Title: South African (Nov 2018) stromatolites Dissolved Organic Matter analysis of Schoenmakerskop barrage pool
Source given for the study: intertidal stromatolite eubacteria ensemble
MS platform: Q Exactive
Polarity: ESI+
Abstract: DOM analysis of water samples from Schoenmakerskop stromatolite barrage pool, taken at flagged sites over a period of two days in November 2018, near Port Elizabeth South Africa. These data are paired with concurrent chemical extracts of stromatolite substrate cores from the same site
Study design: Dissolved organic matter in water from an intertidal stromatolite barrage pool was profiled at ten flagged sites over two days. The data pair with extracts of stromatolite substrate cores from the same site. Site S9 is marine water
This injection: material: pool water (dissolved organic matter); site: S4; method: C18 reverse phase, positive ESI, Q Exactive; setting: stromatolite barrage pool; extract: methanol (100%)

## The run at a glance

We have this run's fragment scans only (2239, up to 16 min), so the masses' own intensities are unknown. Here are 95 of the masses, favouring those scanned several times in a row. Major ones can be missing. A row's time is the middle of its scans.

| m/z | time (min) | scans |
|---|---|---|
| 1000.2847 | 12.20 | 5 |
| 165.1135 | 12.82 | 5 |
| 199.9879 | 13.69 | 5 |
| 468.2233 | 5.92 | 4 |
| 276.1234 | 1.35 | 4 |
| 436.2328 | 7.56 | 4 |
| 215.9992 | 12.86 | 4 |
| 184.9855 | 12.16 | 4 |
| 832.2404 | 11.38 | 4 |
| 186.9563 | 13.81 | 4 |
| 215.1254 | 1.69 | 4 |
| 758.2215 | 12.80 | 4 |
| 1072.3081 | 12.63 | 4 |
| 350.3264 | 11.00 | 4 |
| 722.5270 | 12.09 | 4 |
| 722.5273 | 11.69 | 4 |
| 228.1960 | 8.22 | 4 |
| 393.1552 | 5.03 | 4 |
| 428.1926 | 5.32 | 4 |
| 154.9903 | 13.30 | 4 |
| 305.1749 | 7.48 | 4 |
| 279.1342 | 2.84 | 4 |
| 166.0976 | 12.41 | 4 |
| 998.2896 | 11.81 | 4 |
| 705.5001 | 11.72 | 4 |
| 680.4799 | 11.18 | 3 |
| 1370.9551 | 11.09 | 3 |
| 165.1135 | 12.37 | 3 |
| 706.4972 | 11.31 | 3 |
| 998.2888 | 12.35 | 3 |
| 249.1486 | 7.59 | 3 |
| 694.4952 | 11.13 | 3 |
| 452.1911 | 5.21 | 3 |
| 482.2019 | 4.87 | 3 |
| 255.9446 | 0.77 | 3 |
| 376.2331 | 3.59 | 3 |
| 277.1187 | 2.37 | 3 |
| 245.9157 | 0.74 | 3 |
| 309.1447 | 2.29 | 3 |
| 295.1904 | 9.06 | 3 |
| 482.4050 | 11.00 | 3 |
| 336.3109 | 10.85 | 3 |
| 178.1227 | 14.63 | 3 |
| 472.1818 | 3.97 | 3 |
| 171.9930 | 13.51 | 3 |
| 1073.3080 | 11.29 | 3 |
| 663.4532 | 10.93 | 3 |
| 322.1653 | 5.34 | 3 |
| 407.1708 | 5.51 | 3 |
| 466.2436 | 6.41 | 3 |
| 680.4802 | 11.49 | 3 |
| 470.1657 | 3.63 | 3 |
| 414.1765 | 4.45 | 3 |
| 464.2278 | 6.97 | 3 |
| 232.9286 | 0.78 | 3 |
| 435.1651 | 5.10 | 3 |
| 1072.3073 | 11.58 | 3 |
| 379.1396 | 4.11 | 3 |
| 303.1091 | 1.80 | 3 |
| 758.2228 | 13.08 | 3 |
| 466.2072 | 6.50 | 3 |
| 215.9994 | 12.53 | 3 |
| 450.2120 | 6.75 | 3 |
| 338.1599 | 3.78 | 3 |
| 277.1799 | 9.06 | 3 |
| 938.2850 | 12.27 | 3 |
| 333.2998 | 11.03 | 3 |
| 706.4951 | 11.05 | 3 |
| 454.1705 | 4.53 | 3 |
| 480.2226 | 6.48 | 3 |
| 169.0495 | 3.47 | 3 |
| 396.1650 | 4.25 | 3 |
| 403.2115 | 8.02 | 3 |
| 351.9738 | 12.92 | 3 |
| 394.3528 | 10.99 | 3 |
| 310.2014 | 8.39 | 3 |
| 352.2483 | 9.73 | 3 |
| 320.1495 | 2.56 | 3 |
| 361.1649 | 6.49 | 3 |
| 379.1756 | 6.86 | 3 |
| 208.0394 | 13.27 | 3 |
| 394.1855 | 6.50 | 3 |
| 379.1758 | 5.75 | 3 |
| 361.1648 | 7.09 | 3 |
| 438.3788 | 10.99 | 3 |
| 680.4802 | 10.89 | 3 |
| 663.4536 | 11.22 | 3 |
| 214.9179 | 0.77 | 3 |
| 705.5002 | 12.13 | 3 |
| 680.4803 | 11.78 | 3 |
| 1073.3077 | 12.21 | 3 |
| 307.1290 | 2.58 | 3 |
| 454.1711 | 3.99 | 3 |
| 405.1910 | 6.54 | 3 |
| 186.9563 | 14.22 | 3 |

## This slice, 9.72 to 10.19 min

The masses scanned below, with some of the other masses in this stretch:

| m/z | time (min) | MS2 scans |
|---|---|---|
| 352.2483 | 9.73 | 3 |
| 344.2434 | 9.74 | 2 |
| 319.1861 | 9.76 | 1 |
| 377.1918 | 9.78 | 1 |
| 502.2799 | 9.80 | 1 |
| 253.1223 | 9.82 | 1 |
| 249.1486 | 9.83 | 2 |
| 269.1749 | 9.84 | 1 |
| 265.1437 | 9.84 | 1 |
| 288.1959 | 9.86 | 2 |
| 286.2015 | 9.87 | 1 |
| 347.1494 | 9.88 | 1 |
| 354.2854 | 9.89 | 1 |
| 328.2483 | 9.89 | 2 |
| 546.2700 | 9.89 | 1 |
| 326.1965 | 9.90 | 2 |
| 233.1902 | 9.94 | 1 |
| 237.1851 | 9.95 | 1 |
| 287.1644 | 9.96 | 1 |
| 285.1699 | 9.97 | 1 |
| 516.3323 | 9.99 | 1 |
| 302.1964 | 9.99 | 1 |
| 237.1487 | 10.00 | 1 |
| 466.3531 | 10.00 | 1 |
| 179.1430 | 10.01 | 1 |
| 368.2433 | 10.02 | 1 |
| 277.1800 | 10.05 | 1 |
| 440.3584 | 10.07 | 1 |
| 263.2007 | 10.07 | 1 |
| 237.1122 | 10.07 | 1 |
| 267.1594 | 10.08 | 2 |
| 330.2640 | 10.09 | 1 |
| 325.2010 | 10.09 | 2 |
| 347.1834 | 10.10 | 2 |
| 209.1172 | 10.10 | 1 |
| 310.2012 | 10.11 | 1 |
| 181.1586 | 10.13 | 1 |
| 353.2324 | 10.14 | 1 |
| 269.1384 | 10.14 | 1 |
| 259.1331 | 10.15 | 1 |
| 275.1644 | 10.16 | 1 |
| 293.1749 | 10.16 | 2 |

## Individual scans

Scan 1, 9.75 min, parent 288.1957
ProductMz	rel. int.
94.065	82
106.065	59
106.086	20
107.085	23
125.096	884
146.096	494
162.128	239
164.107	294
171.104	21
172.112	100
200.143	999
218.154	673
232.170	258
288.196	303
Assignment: The ion is C18H26NO2+. (p = 0.99).
Peak formulas, by exact mass:
- 94.065: C6H8N+
- 106.065: C7H8N+
- 125.096: C8H13O+
- 146.096: C10H12N+
- 162.128: C11H16N+
- 164.107: C10H14NO+
- 172.112: C12H14N+
- 200.143: C14H18N+
- 218.154: C14H20NO+
- 232.170: C15H22NO+
- 288.196: C18H26NO2+ precursor

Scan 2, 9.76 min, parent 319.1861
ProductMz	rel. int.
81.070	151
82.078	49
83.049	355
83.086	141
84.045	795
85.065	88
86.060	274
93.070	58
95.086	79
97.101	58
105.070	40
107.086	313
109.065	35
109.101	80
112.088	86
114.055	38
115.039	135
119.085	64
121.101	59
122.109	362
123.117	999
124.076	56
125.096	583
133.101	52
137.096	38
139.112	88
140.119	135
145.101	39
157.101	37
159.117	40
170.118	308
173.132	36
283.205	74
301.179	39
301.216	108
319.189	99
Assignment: Formula candidates: C14H27N2O6+, score 0.88. Top candidate: [M+H]+ of C14H26N2O6. Assuming C14H27N2O6+: peaks explained: 170.118 C9H16NO2+, 159.117 C12H15+, 139.112 C9H15O+, 133.101 C10H13+, 125.096 C8H13O+, 124.076 C7H10NO+, 123.117 C9H15+, 121.101 C9H13+, 119.085 C9H11+, 115.039 C5H7O3+, 109.101 C8H13+, 107.086 C8H11+, 97.101 C7H13+, 95.086 C7H11+, 93.070 C7H9+, 86.060 C4H8NO+, 85.065 C5H9O+, 84.045 C4H6NO+, 83.086 C6H11+, 83.049 C5H7O+, 81.070 C6H9+.

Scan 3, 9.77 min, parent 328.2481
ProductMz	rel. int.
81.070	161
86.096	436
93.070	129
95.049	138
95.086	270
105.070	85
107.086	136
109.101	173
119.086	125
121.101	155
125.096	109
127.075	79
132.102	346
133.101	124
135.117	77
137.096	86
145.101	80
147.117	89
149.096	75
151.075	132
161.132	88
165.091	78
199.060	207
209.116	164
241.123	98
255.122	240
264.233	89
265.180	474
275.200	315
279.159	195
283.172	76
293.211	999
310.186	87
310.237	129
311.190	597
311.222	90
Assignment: Likely formula C18H33NO4 ([M+H]+, ion C18H34NO4+). (p = 0.85). Class: Carboxylic acids and derivatives.
Peak formulas, by exact mass:
- 81.070: C6H9+
- 86.096: C5H12N+
- 93.070: C7H9+
- 95.049: C6H7O+
- 95.086: C7H11+
- 105.070: C8H9+
- 107.086: C8H11+
- 109.101: C8H13+
- 119.086: C9H11+
- 121.101: C9H13+
- 125.096: C8H13O+
- 127.075: C7H11O2+
- 132.102: C6H14NO2+
- 133.101: C10H13+
- 135.117: C10H15+
- 137.096: C9H13O+
- 145.101: C11H13+
- 147.117: C11H15+
- 149.096: C10H13O+
- 151.075: C9H11O2+
- 161.132: C12H17+
- 165.091: C10H13O2+
- 264.233: C17H30NO+
- 265.180: C16H25O3+
- 275.200: C18H27O2+
- 293.211: C18H29O3+
- 310.237: C18H32NO3+
- 311.222: C18H31O4+

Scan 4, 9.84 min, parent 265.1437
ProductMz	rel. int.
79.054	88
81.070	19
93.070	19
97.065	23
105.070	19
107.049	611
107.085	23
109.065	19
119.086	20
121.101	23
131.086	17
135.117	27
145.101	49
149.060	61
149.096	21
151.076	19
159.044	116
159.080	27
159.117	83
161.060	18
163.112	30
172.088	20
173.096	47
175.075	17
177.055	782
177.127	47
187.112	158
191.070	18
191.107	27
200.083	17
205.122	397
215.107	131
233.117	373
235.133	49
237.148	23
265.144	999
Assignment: The ion is C15H21O4+. (p = 1.00).
Peak formulas, by exact mass:
- 79.054: C6H7+
- 107.049: C7H7O+
- 145.101: C11H13+
- 149.060: C9H9O2+
- 159.117: C12H15+
- 173.096: C12H13O+
- 177.055: C10H9O3+
- 177.127: C12H17O+
- 187.112: C13H15O+
- 205.122: C13H17O2+
- 215.107: C14H15O2+
- 233.117: C14H17O3+
- 235.133: C14H19O3+
- 265.144: C15H21O4+ precursor

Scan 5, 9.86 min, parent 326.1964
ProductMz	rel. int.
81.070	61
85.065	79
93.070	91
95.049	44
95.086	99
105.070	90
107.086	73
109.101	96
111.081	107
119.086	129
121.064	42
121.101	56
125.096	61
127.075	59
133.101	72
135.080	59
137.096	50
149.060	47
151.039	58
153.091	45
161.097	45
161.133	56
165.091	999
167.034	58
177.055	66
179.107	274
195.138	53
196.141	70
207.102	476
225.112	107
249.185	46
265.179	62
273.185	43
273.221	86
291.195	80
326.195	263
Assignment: The ion is C17H28NO5+. (p = 0.92).
Peak formulas, by exact mass:
- 81.070: C6H9+
- 85.065: C5H9O+
- 93.070: C7H9+
- 95.049: C6H7O+
- 95.086: C7H11+
- 105.070: C8H9+
- 107.086: C8H11+
- 109.101: C8H13+
- 111.081: C7H11O+
- 119.086: C9H11+
- 121.064: C8H9O+
- 121.101: C9H13+
- 125.096: C8H13O+
- 127.075: C7H11O2+
- 133.101: C10H13+
- 135.080: C9H11O+
- 137.096: C9H13O+
- 149.060: C9H9O2+
- 151.039: C8H7O3+
- 153.091: C9H13O2+
- 161.097: C11H13O+
- 161.133: C12H17+
- 165.091: C10H13O2+
- 167.034: C8H7O4+
- 177.055: C10H9O3+
- 179.107: C11H15O2+
- 195.138: C12H19O2+
- 207.102: C12H15O3+
- 225.112: C12H17O4+
- 249.185: C16H25O2+
- 265.179: C16H25O3+
- 326.195: C17H28NO5+ precursor

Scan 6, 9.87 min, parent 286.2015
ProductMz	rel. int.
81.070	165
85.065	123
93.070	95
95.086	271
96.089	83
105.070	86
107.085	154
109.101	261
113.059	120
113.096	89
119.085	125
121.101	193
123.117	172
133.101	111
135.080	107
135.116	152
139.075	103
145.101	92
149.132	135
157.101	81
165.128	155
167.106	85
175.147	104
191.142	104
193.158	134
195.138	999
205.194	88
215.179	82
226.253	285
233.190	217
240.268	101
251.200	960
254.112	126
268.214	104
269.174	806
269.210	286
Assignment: Likely formula C15H24O4 ([M+NH4]+, ion C15H28NO4+). (p = 0.92).
Peak formulas, by exact mass:
- 81.070: C6H9+
- 85.065: C5H9O+
- 93.070: C7H9+
- 95.086: C7H11+
- 105.070: C8H9+
- 107.085: C8H11+
- 109.101: C8H13+
- 113.059: C6H9O2+
- 113.096: C7H13O+
- 119.085: C9H11+
- 121.101: C9H13+
- 123.117: C9H15+
- 133.101: C10H13+
- 135.080: C9H11O+
- 135.116: C10H15+
- 139.075: C8H11O2+
- 145.101: C11H13+
- 149.132: C11H17+
- 157.101: C12H13+
- 165.128: C11H17O+
- 175.147: C13H19+
- 191.142: C13H19O+
- 193.158: C13H21O+
- 195.138: C12H19O2+
- 269.174: C15H25O4+

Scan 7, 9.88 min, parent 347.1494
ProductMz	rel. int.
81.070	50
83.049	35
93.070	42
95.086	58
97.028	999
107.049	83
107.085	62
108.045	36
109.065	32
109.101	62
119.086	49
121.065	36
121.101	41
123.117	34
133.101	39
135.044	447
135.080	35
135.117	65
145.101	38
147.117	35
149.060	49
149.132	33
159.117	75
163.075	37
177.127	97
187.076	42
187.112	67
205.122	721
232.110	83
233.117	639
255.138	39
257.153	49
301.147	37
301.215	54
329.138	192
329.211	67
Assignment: Likely formula C19H22O6 ([M+H]+, ion C19H23O6+). (p = 0.97).
Peak formulas, by exact mass:
- 81.070: C6H9+
- 93.070: C7H9+
- 95.086: C7H11+
- 97.028: C5H5O2+
- 107.049: C7H7O+
- 107.085: C8H11+
- 109.101: C8H13+
- 119.086: C9H11+
- 121.101: C9H13+
- 135.044: C8H7O2+
- 135.117: C10H15+
- 149.060: C9H9O2+
- 159.117: C12H15+
- 177.127: C12H17O+
- 187.076: C12H11O2+
- 187.112: C13H15O+
- 205.122: C13H17O2+
- 233.117: C14H17O3+
- 257.153: C17H21O2+
- 329.138: C19H21O5+
Chance of each structure for C19H22O6 [M+H]+:
- Strigol, CC1=CC(OC=C2C(=O)OC3C4=C(CC23)C(O)CCC4(C)C)OC1=O (13%)
- Alectrol, CC1=CC(OC=C2C(=O)OC3C2C=C2CCCC(C)(C)C23O)OC1=O (4%)
- Orobanchol, CC1=CC(OC=C2C(=O)OC3C4=C(CCCC4(C)C)C(O)C23)OC1=O (3%)
- none of these (80%)

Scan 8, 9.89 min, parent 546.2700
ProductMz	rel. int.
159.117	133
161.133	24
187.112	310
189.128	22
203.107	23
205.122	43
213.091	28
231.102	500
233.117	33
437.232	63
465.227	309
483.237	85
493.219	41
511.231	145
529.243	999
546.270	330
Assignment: Likely formula C29H36O9 ([M+NH4]+, ion C29H40NO9+). (p = 0.82).
Peak formulas, by exact mass:
- 159.117: C12H15+
- 187.112: C13H15O+
- 205.122: C13H17O2+
- 231.102: C14H15O3+
- 437.232: C27H33O5+
- 465.227: C28H33O6+
- 483.237: C28H35O7+
- 511.231: C29H35O8+
- 529.243: C29H37O9+
- 546.270: C29H40NO9+ precursor

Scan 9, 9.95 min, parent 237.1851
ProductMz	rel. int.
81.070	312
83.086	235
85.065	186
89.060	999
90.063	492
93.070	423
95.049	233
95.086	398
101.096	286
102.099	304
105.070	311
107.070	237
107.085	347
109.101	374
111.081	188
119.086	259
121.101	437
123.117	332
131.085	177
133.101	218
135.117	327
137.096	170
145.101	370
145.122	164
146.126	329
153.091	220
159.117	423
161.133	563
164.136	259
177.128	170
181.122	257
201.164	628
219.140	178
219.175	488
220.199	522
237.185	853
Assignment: The ion is C15H25O2+. (p = 1.00).
Peak formulas, by exact mass:
- 81.070: C6H9+
- 83.086: C6H11+
- 85.065: C5H9O+
- 93.070: C7H9+
- 95.049: C6H7O+
- 95.086: C7H11+
- 101.096: C6H13O+
- 105.070: C8H9+
- 107.085: C8H11+
- 109.101: C8H13+
- 111.081: C7H11O+
- 119.086: C9H11+
- 121.101: C9H13+
- 123.117: C9H15+
- 133.101: C10H13+
- 135.117: C10H15+
- 137.096: C9H13O+
- 145.122: C8H17O2+
- 153.091: C9H13O2+
- 159.117: C12H15+
- 161.133: C12H17+
- 177.128: C12H17O+
- 181.122: C11H17O2+
- 201.164: C15H21+
- 219.175: C15H23O+
- 237.185: C15H25O2+ precursor

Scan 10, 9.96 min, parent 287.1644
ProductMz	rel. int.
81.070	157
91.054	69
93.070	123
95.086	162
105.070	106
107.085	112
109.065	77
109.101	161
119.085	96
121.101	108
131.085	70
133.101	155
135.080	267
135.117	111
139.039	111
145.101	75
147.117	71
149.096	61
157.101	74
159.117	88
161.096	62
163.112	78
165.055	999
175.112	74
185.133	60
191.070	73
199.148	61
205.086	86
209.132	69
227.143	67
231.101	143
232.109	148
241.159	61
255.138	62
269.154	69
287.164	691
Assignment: The ion is C18H23O3+. (p = 0.99).
Peak formulas, by exact mass:
- 81.070: C6H9+
- 91.054: C7H7+
- 93.070: C7H9+
- 95.086: C7H11+
- 105.070: C8H9+
- 107.085: C8H11+
- 109.065: C7H9O+
- 109.101: C8H13+
- 119.085: C9H11+
- 121.101: C9H13+
- 131.085: C10H11+
- 133.101: C10H13+
- 135.080: C9H11O+
- 135.117: C10H15+
- 139.039: C7H7O3+
- 145.101: C11H13+
- 147.117: C11H15+
- 149.096: C10H13O+
- 157.101: C12H13+
- 159.117: C12H15+
- 161.096: C11H13O+
- 163.112: C11H15O+
- 165.055: C9H9O3+
- 175.112: C12H15O+
- 185.133: C14H17+
- 191.070: C11H11O3+
- 199.148: C15H19+
- 205.086: C12H13O3+
- 209.132: C16H17+
- 227.143: C16H19O+
- 231.101: C14H15O3+
- 232.109: C14H16O3+•
- 241.159: C17H21O+
- 255.138: C17H19O2+
- 269.154: C18H21O2+
- 287.164: C18H23O3+ precursor

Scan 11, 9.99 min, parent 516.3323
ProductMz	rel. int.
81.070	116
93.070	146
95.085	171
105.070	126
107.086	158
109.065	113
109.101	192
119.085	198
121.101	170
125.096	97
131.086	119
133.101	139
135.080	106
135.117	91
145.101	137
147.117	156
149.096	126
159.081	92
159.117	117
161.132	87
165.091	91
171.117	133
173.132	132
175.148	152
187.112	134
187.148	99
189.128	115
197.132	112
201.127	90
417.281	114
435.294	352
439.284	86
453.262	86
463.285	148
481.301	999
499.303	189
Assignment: Likely formula C30H42O6 ([M+NH4]+, ion C30H46NO6+). (p = 0.97).
Peak formulas, by exact mass:
- 81.070: C6H9+
- 93.070: C7H9+
- 95.085: C7H11+
- 105.070: C8H9+
- 107.086: C8H11+
- 109.065: C7H9O+
- 109.101: C8H13+
- 119.085: C9H11+
- 121.101: C9H13+
- 125.096: C8H13O+
- 131.086: C10H11+
- 133.101: C10H13+
- 135.080: C9H11O+
- 135.117: C10H15+
- 145.101: C11H13+
- 147.117: C11H15+
- 149.096: C10H13O+
- 159.081: C11H11O+
- 159.117: C12H15+
- 161.132: C12H17+
- 165.091: C10H13O2+
- 171.117: C13H15+
- 173.132: C13H17+
- 175.148: C13H19+
- 187.112: C13H15O+
- 187.148: C14H19+
- 189.128: C13H17O+
- 197.132: C15H17+
- 201.127: C14H17O+
- 439.284: C28H39O4+
- 463.285: C30H39O4+

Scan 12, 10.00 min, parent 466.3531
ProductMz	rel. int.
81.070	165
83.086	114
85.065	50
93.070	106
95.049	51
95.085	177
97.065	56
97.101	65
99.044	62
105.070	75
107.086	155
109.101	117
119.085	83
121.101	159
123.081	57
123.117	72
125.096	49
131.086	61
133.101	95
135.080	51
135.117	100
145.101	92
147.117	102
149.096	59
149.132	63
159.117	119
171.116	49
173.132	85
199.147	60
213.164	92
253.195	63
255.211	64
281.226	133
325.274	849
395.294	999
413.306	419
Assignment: Likely formula C27H44O5 ([M+NH4]+, ion C27H48NO5+). (p = 0.94).
Peak formulas, by exact mass:
- 81.070: C6H9+
- 83.086: C6H11+
- 85.065: C5H9O+
- 93.070: C7H9+
- 95.049: C6H7O+
- 95.085: C7H11+
- 97.065: C6H9O+
- 97.101: C7H13+
- 99.044: C5H7O2+
- 105.070: C8H9+
- 107.086: C8H11+
- 109.101: C8H13+
- 119.085: C9H11+
- 121.101: C9H13+
- 123.081: C8H11O+
- 123.117: C9H15+
- 125.096: C8H13O+
- 131.086: C10H11+
- 133.101: C10H13+
- 135.080: C9H11O+
- 135.117: C10H15+
- 145.101: C11H13+
- 147.117: C11H15+
- 149.096: C10H13O+
- 149.132: C11H17+
- 159.117: C12H15+
- 171.116: C13H15+
- 173.132: C13H17+
- 199.147: C15H19+
- 213.164: C16H21+
- 253.195: C19H25+
- 255.211: C19H27+
- 325.274: C20H37O3+
- 395.294: C27H39O2+

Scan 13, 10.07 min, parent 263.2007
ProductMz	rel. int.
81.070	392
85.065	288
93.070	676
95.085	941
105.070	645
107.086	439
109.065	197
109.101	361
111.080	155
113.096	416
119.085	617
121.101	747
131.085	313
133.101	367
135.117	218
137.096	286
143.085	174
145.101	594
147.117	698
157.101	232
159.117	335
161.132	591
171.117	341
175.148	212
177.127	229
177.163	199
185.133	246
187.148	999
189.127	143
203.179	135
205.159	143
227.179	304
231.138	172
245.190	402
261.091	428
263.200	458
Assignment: The ion is C17H27O2+. (p = 1.00).
Peak formulas, by exact mass:
- 81.070: C6H9+
- 85.065: C5H9O+
- 93.070: C7H9+
- 95.085: C7H11+
- 105.070: C8H9+
- 107.086: C8H11+
- 109.065: C7H9O+
- 109.101: C8H13+
- 111.080: C7H11O+
- 113.096: C7H13O+
- 119.085: C9H11+
- 121.101: C9H13+
- 131.085: C10H11+
- 133.101: C10H13+
- 135.117: C10H15+
- 137.096: C9H13O+
- 143.085: C11H11+
- 145.101: C11H13+
- 147.117: C11H15+
- 159.117: C12H15+
- 161.132: C12H17+
- 175.148: C13H19+
- 177.127: C12H17O+
- 177.163: C13H21+
- 185.133: C14H17+
- 187.148: C14H19+
- 189.127: C13H17O+
- 203.179: C15H23+
- 205.159: C14H21O+
- 227.179: C17H23+
- 245.190: C17H25O+
- 263.200: C17H27O2+ precursor

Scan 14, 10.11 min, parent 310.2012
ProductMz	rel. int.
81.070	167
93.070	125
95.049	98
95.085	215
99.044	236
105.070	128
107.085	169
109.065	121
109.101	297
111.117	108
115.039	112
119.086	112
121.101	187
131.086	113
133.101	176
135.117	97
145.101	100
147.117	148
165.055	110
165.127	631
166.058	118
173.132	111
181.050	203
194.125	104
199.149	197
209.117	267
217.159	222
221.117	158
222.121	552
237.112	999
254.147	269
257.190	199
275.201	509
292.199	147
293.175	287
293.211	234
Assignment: Likely formula C17H24O4 ([M+NH4]+, ion C17H28NO4+). (p = 0.74).
Peak formulas, by exact mass:
- 81.070: C6H9+
- 93.070: C7H9+
- 95.049: C6H7O+
- 95.085: C7H11+
- 99.044: C5H7O2+
- 105.070: C8H9+
- 107.085: C8H11+
- 109.065: C7H9O+
- 109.101: C8H13+
- 111.117: C8H15+
- 115.039: C5H7O3+
- 119.086: C9H11+
- 121.101: C9H13+
- 131.086: C10H11+
- 133.101: C10H13+
- 135.117: C10H15+
- 145.101: C11H13+
- 147.117: C11H15+
- 165.055: C9H9O3+
- 165.127: C11H17O+
- 173.132: C13H17+
- 181.050: C9H9O4+
- 199.149: C15H19+
- 209.117: C12H17O3+
- 217.159: C15H21O+
- 221.117: C13H17O3+
- 237.112: C13H17O4+
- 293.175: C17H25O4+

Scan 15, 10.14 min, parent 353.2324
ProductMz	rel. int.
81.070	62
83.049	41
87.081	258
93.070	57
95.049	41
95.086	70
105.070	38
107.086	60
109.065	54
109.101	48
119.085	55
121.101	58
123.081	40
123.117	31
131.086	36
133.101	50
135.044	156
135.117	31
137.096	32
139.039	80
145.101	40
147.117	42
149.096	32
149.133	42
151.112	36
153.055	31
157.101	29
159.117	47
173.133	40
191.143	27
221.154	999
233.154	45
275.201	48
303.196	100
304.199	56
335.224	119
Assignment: The ion is C20H33O5+. (p = 1.00).
Peak formulas, by exact mass:
- 81.070: C6H9+
- 83.049: C5H7O+
- 87.081: C5H11O+
- 93.070: C7H9+
- 95.049: C6H7O+
- 95.086: C7H11+
- 107.086: C8H11+
- 109.065: C7H9O+
- 109.101: C8H13+
- 119.085: C9H11+
- 121.101: C9H13+
- 133.101: C10H13+
- 135.044: C8H7O2+
- 139.039: C7H7O3+
- 145.101: C11H13+
- 147.117: C11H15+
- 149.133: C11H17+
- 159.117: C12H15+
- 173.133: C13H17+
- 221.154: C14H21O2+
- 233.154: C15H21O2+
- 275.201: C18H27O2+
- 303.196: C19H27O3+

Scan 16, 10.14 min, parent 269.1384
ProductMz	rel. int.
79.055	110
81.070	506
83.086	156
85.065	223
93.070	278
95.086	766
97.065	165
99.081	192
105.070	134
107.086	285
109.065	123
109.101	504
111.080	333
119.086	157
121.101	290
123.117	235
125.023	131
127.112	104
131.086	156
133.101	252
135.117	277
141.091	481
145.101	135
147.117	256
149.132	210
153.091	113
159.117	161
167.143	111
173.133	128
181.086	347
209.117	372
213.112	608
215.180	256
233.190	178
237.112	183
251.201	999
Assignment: Tentative composition C14H21O5+. (p = 0.65).
Peak formulas, by exact mass:
- 79.055: C6H7+
- 81.070: C6H9+
- 83.086: C6H11+
- 85.065: C5H9O+
- 93.070: C7H9+
- 95.086: C7H11+
- 97.065: C6H9O+
- 99.081: C6H11O+
- 105.070: C8H9+
- 107.086: C8H11+
- 109.065: C7H9O+
- 109.101: C8H13+
- 111.080: C7H11O+
- 119.086: C9H11+
- 121.101: C9H13+
- 123.117: C9H15+
- 125.023: C6H5O3+
- 127.112: C8H15O+
- 131.086: C10H11+
- 133.101: C10H13+
- 135.117: C10H15+
- 141.091: C8H13O2+
- 145.101: C11H13+
- 147.117: C11H15+
- 149.132: C11H17+
- 153.091: C9H13O2+
- 159.117: C12H15+
- 167.143: C11H19O+
- 173.133: C13H17+
- 181.086: C10H13O3+
- 209.117: C12H17O3+
- 213.112: C11H17O4+
- 237.112: C13H17O4+

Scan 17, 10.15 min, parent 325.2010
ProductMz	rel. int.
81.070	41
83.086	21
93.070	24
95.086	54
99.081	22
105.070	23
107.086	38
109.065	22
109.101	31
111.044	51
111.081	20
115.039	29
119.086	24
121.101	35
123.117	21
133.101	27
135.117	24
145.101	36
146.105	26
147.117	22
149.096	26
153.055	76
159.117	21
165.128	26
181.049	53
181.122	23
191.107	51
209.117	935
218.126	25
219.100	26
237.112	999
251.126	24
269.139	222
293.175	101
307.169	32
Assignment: Likely formula C18H28O5 ([M+H]+, ion C18H29O5+). (p = 0.82).
Peak formulas, by exact mass:
- 81.070: C6H9+
- 95.086: C7H11+
- 111.044: C6H7O2+
- 153.055: C8H9O3+
- 181.049: C9H9O4+
- 191.107: C12H15O2+
- 209.117: C12H17O3+
- 237.112: C13H17O4+
- 269.139: C14H21O5+
- 293.175: C17H25O4+

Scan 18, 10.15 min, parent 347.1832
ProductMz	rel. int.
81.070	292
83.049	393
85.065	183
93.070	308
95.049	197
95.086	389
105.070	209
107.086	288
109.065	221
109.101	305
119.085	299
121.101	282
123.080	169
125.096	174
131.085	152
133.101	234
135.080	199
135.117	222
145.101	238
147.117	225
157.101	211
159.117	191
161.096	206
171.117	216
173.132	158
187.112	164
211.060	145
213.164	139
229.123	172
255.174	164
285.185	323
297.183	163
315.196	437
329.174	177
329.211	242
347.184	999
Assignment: Tentative composition C18H28NaO5+. (p = 0.65).
Peak formulas, by exact mass:
- 81.070: C6H9+
- 83.049: C5H7O+
- 85.065: C5H9O+
- 93.070: C7H9+
- 95.049: C6H7O+
- 95.086: C7H11+
- 105.070: C8H9+
- 107.086: C8H11+
- 109.065: C7H9O+
- 109.101: C8H13+
- 119.085: C9H11+
- 121.101: C9H13+
- 123.080: C8H11O+
- 125.096: C8H13O+
- 131.085: C10H11+
- 133.101: C10H13+
- 135.080: C9H11O+
- 135.117: C10H15+
- 145.101: C11H13+
- 147.117: C11H15+
- 157.101: C12H13+
- 159.117: C12H15+
- 161.096: C11H13O+
- 171.117: C13H15+
- 173.132: C13H17+
- 187.112: C13H15O+
- 211.060: C10H11O5+
- 213.164: C16H21+
- 229.123: C15H17O2+
- 255.174: C18H23O+
- 347.184: C18H28NaO5+ precursor

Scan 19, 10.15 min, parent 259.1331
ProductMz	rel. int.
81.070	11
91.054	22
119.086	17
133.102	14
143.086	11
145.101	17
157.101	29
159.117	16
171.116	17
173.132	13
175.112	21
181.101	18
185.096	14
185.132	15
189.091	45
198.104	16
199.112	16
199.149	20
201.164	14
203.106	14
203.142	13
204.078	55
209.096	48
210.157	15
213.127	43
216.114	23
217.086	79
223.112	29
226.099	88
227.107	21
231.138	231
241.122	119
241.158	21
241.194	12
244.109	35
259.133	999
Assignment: The ion is C16H19O3+. (p = 1.00).
Peak formulas, by exact mass:
- 81.070: C6H9+
- 91.054: C7H7+
- 119.086: C9H11+
- 133.102: C10H13+
- 143.086: C11H11+
- 145.101: C11H13+
- 157.101: C12H13+
- 159.117: C12H15+
- 171.116: C13H15+
- 173.132: C13H17+
- 175.112: C12H15O+
- 181.101: C14H13+
- 185.096: C13H13O+
- 185.132: C14H17+
- 189.091: C12H13O2+
- 199.112: C14H15O+
- 203.106: C13H15O2+
- 204.078: C12H12O3+•
- 209.096: C15H13O+
- 213.127: C15H17O+
- 216.114: C14H16O2+•
- 217.086: C13H13O3+
- 223.112: C16H15O+
- 226.099: C15H14O2+•
- 227.107: C15H15O2+
- 231.138: C15H19O2+
- 241.122: C16H17O2+
- 244.109: C15H16O3+•
- 259.133: C16H19O3+ precursor

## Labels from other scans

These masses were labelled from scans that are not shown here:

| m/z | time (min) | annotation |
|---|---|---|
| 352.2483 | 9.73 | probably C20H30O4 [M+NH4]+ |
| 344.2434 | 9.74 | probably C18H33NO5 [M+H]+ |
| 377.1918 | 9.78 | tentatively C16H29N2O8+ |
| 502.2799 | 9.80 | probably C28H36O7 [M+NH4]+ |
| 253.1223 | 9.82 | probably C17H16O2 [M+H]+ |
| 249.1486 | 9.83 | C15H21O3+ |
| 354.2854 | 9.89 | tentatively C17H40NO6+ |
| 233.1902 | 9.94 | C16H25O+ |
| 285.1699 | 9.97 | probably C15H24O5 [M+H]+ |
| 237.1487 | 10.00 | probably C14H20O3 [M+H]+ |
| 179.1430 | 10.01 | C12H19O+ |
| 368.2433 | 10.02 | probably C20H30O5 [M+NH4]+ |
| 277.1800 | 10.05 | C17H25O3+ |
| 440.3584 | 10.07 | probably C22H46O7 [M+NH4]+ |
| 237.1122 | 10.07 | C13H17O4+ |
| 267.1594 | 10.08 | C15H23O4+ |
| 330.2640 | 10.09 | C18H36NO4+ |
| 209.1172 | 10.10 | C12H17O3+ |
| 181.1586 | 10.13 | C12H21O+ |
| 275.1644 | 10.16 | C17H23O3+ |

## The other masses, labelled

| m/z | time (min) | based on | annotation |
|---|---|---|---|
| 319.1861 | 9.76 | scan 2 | not assigned |
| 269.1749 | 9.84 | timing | probably [M+H]+ of the molecule that gives 286.2015 (C15H24O4) |
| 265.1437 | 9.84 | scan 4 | C15H21O4+ |
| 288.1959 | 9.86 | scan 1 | C18H26NO2+ |
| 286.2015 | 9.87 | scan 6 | probably C15H24O4 [M+NH4]+ |
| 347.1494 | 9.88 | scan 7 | probably C19H22O6 [M+H]+ |
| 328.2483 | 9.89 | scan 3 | probably C18H33NO4 [M+H]+ |
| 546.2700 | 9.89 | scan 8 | probably C29H36O9 [M+NH4]+ |
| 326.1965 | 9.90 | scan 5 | C17H28NO5+ |
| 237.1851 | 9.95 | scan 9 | C15H25O2+ |
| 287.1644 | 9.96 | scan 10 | C18H23O3+ |
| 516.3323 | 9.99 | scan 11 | probably C30H42O6 [M+NH4]+ |
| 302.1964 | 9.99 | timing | probably [M+NH4]+ of the molecule that gives 285.1699 (C15H24O5) |
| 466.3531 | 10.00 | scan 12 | probably C27H44O5 [M+NH4]+ |
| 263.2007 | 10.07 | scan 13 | C17H27O2+ |
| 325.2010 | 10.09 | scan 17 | probably C18H28O5 [M+H]+ |
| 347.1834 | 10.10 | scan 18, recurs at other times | tentatively C18H28NaO5+ (perhaps background, or a peak's tail) |
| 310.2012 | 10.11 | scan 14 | probably C17H24O4 [M+NH4]+ |
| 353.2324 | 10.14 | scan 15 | C20H33O5+ |
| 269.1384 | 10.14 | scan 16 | tentatively C14H21O5+ |
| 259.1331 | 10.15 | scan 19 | C16H19O3+ |
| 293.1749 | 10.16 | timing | probably [M+H]+ of the molecule that gives 310.2012 (C17H24O4) |

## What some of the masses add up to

- At 9.87 min, 2 masses probably come from one molecule, C15H24O4: 286.2015 [M+NH4]+ and 269.1749 [M+H]+.
- At 9.97 min, 2 masses probably come from one molecule, C15H24O5: 285.1699 [M+H]+ and 302.1964 [M+NH4]+.
- At 10.11 min, 2 masses probably come from one molecule, C17H24O4: 310.2012 [M+NH4]+ and 293.1749 [M+H]+.